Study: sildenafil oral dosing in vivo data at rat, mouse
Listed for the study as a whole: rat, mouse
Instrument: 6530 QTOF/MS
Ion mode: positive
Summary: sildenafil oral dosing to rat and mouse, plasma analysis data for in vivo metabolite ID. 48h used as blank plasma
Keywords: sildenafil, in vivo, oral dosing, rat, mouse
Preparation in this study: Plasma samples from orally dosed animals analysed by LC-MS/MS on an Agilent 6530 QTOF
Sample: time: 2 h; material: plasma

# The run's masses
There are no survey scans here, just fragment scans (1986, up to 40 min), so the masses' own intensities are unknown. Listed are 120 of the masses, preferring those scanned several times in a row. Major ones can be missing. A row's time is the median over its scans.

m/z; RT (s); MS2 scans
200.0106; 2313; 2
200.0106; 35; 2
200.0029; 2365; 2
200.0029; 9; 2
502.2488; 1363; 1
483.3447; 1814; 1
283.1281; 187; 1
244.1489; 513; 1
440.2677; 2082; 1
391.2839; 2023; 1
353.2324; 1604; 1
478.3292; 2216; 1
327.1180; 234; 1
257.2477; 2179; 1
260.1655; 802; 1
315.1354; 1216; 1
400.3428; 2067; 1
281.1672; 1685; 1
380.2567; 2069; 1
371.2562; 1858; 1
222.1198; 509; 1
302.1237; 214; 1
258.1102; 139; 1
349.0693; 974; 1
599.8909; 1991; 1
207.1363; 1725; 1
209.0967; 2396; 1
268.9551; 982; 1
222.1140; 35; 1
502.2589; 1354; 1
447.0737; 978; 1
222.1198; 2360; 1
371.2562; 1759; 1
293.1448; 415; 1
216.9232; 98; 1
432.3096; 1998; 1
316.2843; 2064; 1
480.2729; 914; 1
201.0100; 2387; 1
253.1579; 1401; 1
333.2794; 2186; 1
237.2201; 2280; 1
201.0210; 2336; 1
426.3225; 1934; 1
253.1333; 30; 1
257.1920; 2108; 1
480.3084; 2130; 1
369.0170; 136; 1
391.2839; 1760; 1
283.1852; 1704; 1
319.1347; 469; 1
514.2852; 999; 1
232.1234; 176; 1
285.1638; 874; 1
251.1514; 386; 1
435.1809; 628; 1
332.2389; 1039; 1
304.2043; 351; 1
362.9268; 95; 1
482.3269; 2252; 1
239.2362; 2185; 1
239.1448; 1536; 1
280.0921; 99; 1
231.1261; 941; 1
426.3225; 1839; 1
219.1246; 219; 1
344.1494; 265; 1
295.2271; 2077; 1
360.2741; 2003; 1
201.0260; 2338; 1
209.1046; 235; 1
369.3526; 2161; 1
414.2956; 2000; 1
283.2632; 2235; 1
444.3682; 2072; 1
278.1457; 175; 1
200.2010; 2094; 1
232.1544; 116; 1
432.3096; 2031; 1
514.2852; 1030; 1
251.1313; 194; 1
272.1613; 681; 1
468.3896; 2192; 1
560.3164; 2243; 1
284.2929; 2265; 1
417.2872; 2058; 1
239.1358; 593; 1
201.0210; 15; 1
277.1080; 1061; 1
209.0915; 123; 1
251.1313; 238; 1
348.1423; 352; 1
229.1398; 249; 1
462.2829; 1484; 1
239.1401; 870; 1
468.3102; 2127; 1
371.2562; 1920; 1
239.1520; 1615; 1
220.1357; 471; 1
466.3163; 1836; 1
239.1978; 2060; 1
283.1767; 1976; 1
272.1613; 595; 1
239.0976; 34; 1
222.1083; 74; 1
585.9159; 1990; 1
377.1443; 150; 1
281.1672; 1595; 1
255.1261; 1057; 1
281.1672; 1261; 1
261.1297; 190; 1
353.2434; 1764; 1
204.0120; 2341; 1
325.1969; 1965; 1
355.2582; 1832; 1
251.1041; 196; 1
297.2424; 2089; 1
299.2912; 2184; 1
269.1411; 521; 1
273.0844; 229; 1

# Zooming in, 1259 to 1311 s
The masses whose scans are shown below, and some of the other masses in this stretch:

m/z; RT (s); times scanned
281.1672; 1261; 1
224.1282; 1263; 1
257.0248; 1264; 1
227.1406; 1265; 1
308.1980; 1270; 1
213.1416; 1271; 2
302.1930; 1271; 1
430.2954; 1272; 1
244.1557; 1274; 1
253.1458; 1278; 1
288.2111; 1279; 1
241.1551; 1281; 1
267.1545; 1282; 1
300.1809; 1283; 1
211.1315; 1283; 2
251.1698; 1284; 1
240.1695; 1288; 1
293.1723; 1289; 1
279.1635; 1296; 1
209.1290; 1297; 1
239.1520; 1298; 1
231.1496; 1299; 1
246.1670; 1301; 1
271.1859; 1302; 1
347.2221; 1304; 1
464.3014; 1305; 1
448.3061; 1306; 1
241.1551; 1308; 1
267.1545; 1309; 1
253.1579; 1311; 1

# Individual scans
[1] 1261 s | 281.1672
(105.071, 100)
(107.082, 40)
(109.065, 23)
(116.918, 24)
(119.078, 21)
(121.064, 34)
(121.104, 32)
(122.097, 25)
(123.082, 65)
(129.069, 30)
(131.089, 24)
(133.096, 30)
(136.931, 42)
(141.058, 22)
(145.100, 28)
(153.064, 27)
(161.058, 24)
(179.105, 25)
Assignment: Small ions: 122.097 C8H12N+, 109.065 C7H9O+. No confident formula. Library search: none.

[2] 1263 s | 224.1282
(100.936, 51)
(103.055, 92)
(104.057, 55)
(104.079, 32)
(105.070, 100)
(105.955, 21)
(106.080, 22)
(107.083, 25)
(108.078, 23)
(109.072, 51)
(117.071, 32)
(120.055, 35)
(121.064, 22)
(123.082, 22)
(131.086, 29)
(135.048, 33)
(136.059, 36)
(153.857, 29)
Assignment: Ion formula probably C12H18NO3+. Some main peaks are unassigned, so the spectrum may be mixed.

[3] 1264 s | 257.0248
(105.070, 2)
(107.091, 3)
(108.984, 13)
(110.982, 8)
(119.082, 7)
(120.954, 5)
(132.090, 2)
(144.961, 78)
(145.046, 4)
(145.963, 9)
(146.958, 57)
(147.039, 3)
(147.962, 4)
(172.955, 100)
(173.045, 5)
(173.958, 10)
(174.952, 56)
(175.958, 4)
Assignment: Likely inorganic or metal-containing ion. Estimated probability 0.80.

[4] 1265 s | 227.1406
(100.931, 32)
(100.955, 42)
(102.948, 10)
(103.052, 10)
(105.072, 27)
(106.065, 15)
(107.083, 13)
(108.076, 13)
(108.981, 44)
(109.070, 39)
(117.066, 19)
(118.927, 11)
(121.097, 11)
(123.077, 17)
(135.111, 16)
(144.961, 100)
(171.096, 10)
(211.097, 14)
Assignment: Small ions: 117.066 C4H9N2O2+, 106.065 C7H8N+. No confident formula. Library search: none.

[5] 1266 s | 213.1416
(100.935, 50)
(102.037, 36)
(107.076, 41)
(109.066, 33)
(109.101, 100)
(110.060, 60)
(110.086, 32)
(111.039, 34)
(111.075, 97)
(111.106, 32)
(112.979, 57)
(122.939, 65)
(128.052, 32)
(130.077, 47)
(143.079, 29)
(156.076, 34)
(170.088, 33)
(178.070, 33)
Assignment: Small ions: 109.101 C8H13+. No confident formula. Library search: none.

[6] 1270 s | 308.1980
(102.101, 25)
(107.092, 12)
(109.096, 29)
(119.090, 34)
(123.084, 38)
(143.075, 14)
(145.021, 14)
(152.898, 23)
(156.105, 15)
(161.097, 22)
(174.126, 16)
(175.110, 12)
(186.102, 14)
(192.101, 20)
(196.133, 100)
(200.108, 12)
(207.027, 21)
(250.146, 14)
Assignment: No confident formula. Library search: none.

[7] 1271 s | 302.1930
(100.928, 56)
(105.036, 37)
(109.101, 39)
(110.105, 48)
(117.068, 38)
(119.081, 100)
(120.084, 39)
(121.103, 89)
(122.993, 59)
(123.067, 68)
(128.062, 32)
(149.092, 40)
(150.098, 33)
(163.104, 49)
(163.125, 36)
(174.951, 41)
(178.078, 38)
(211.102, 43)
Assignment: Small ions: 109.101 C8H13+. No confident formula. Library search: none.

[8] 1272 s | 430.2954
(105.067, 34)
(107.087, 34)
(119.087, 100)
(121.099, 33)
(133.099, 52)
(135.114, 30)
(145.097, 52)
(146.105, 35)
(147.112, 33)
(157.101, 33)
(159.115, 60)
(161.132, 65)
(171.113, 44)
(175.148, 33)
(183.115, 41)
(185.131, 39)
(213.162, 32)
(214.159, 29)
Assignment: Small ions: 171.113 C8H15N2O2+, 157.101 C12H13+, 145.097 C6H13N2O2+. No confident formula. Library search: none.

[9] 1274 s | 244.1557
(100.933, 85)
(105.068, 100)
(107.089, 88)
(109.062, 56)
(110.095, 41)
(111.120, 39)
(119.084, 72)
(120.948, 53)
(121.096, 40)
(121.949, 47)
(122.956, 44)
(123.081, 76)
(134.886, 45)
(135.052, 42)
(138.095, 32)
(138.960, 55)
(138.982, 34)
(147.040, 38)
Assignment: No confident formula. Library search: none.

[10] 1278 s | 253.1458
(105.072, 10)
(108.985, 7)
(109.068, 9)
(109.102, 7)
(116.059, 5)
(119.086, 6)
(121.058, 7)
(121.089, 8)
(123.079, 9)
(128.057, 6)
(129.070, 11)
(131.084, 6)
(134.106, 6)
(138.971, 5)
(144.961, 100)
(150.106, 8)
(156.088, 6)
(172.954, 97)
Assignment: Small ions: 119.086 C9H11+. No confident formula. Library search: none.

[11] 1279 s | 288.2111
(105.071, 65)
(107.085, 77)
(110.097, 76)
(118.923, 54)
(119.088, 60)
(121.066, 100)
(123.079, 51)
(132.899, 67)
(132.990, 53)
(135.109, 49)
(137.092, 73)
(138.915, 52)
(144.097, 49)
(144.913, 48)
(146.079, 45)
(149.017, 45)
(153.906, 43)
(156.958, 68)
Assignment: Small ions: 110.097 C7H12N+. No confident formula. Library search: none.

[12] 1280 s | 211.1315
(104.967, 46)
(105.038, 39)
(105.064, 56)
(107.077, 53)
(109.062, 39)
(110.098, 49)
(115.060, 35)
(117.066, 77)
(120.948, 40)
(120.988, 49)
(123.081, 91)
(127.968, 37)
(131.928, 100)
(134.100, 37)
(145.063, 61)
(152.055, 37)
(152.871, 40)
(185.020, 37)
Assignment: No confident formula. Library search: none.

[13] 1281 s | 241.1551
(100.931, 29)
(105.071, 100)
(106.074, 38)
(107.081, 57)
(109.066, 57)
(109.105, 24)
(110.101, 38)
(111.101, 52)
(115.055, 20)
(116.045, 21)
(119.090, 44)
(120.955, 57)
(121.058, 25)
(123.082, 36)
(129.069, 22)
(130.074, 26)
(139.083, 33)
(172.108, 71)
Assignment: Ion formula probably C12H21N2O3+. A better scan would help confirm this. Some main peaks are unassigned, so the spectrum may be mixed.

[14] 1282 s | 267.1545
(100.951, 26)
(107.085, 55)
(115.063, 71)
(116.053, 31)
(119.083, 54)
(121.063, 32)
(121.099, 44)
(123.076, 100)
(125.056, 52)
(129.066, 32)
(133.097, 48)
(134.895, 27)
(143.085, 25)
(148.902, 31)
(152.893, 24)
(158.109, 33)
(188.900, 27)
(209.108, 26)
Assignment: Small ions: 133.097 C5H13N2O2+. No confident formula. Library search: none.

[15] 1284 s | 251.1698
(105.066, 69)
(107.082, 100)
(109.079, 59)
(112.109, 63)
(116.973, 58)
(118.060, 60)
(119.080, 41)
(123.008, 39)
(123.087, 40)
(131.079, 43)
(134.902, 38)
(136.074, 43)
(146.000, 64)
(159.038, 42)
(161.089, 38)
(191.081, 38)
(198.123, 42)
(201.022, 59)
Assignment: Small ions: 107.082 C3H11N2O2+, 105.066 C3H9N2O2+. No confident formula. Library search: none.

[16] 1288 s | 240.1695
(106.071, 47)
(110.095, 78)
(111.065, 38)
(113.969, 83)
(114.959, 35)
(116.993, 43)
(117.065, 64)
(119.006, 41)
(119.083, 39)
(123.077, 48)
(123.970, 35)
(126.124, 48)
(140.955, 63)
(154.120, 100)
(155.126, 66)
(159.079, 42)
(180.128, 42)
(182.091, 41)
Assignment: No confident formula. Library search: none.

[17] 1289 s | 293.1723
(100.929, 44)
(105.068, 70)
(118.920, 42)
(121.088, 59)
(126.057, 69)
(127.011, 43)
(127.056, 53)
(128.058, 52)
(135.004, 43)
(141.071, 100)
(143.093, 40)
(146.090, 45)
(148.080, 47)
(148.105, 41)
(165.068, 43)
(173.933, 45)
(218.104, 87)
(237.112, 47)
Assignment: Small ions: 143.093 C5H11N4O+. No confident formula. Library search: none.

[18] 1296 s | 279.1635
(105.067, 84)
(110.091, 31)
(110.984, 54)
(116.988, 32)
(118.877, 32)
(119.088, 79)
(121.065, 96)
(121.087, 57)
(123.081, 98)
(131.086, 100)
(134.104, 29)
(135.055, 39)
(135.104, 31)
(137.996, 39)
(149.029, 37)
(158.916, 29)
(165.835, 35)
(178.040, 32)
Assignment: No confident formula. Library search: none.

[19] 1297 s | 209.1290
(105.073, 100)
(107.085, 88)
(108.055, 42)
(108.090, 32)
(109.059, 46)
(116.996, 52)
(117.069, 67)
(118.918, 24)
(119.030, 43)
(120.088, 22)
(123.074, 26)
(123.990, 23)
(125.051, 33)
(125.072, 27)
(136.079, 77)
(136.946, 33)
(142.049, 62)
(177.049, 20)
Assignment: Ion formula probably C11H17N2O2+. A better scan would help confirm this. Some main peaks are unassigned, so the spectrum may be mixed.

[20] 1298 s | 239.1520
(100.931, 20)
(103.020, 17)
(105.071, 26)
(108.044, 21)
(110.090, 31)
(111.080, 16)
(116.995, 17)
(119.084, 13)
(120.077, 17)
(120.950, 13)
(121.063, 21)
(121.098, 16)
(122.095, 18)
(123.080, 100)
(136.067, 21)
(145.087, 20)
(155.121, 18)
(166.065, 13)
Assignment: No confident formula. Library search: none.

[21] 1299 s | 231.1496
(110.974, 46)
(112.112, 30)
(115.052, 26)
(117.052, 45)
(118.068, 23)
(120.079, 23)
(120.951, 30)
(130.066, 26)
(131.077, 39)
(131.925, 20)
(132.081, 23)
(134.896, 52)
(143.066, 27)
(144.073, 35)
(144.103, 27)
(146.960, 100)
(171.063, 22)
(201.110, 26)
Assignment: Small ions: 132.081 C9H10N+, 112.112 C7H14N+. No confident formula. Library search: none.

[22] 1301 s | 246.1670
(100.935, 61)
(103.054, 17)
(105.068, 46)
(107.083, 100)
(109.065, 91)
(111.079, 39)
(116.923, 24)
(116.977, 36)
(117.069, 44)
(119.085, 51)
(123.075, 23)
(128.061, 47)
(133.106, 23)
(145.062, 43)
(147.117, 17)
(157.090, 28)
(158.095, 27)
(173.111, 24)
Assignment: No confident formula. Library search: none.

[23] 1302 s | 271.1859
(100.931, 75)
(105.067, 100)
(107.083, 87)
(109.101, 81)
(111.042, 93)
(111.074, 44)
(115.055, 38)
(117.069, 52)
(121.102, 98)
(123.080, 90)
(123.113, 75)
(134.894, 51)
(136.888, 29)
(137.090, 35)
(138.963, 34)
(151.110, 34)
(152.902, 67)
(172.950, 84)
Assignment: No confident formula. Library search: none.

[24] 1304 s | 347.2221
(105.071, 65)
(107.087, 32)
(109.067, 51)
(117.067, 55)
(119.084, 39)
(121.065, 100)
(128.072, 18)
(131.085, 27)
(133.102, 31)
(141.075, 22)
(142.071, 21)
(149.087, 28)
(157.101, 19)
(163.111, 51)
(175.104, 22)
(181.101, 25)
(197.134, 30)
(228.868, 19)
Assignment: Tentatively Corticosterone, CC12CCC(=O)C=C1CCC1C2C(O)CC2(C)C(C(=O)CO)CCC12 or a related isomer (C21H30O4, [M+H]+). Some main peaks are unassigned, so the spectrum may be mixed.

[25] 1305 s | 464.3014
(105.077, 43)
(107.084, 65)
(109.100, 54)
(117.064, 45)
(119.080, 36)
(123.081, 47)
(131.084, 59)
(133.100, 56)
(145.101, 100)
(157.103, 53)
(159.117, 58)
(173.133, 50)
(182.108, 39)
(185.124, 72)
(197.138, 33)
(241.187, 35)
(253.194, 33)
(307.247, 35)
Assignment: Ion formula probably C26H42NO6+.

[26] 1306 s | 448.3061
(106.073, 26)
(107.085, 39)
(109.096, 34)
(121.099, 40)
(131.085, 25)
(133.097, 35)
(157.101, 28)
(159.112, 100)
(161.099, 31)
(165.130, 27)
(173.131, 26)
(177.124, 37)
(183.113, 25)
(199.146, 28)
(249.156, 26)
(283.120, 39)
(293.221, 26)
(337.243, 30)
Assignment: Ion formula probably C26H42NO5+. Some main peaks are unassigned, so the spectrum may be mixed.

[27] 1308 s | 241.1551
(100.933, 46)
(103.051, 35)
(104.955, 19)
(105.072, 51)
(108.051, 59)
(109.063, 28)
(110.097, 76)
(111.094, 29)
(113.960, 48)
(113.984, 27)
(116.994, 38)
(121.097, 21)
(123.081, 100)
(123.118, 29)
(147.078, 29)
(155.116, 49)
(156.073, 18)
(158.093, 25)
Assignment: Small ions: 121.097 C4H13N2O2+. No confident formula. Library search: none.

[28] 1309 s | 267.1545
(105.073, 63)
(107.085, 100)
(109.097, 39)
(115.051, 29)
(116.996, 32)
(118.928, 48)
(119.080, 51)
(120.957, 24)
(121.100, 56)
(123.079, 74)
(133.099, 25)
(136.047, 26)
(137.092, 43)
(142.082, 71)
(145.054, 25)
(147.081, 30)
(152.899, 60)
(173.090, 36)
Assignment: No confident formula. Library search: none.

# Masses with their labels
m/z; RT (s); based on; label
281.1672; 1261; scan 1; unlabelled
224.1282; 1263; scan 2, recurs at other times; tentatively C12H18NO3+ (the spectrum may be mixed) (perhaps background, or a peak's tail)
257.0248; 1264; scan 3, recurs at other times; probably an inorganic or metal-containing ion (perhaps background, or a peak's tail)
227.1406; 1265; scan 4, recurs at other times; unlabelled (perhaps background, or a peak's tail)
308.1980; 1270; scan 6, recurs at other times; unlabelled (perhaps background, or a peak's tail)
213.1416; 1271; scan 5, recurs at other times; unlabelled (perhaps background, or a peak's tail)
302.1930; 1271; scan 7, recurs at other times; unlabelled (perhaps background, or a peak's tail)
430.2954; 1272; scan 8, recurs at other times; unlabelled (perhaps background, or a peak's tail)
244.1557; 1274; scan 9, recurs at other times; unlabelled (perhaps background, or a peak's tail)
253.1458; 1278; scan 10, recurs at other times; unlabelled (perhaps background, or a peak's tail)
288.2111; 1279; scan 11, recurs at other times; unlabelled (perhaps background, or a peak's tail)
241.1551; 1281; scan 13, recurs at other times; tentatively C12H21N2O3+ (the spectrum may be mixed) (perhaps background, or a peak's tail)
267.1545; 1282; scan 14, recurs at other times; unlabelled (perhaps background, or a peak's tail)
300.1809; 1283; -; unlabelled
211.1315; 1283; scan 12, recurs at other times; unlabelled (perhaps background, or a peak's tail)
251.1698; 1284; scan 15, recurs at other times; unlabelled (perhaps background, or a peak's tail)
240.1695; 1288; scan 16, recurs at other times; unlabelled (perhaps background, or a peak's tail)
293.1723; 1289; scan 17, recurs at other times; unlabelled (perhaps background, or a peak's tail)
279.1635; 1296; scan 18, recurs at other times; unlabelled (perhaps background, or a peak's tail)
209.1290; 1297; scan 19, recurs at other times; tentatively C11H17N2O2+ (the spectrum may be mixed) (perhaps background, or a peak's tail)
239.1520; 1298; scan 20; unlabelled
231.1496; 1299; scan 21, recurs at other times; unlabelled (perhaps background, or a peak's tail)
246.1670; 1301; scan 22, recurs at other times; unlabelled (perhaps background, or a peak's tail)
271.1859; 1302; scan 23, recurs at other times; unlabelled (perhaps background, or a peak's tail)
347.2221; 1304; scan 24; tentatively Corticosterone or an isomer, C21H30O4 [M+H]+ (the spectrum may be mixed)
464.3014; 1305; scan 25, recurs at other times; tentatively C26H42NO6+ (perhaps background, or a peak's tail)
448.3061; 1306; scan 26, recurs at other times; tentatively C26H42NO5+ (the spectrum may be mixed) (perhaps background, or a peak's tail)
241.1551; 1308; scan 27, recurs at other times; unlabelled (perhaps background, or a peak's tail)
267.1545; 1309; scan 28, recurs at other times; unlabelled (perhaps background, or a peak's tail)
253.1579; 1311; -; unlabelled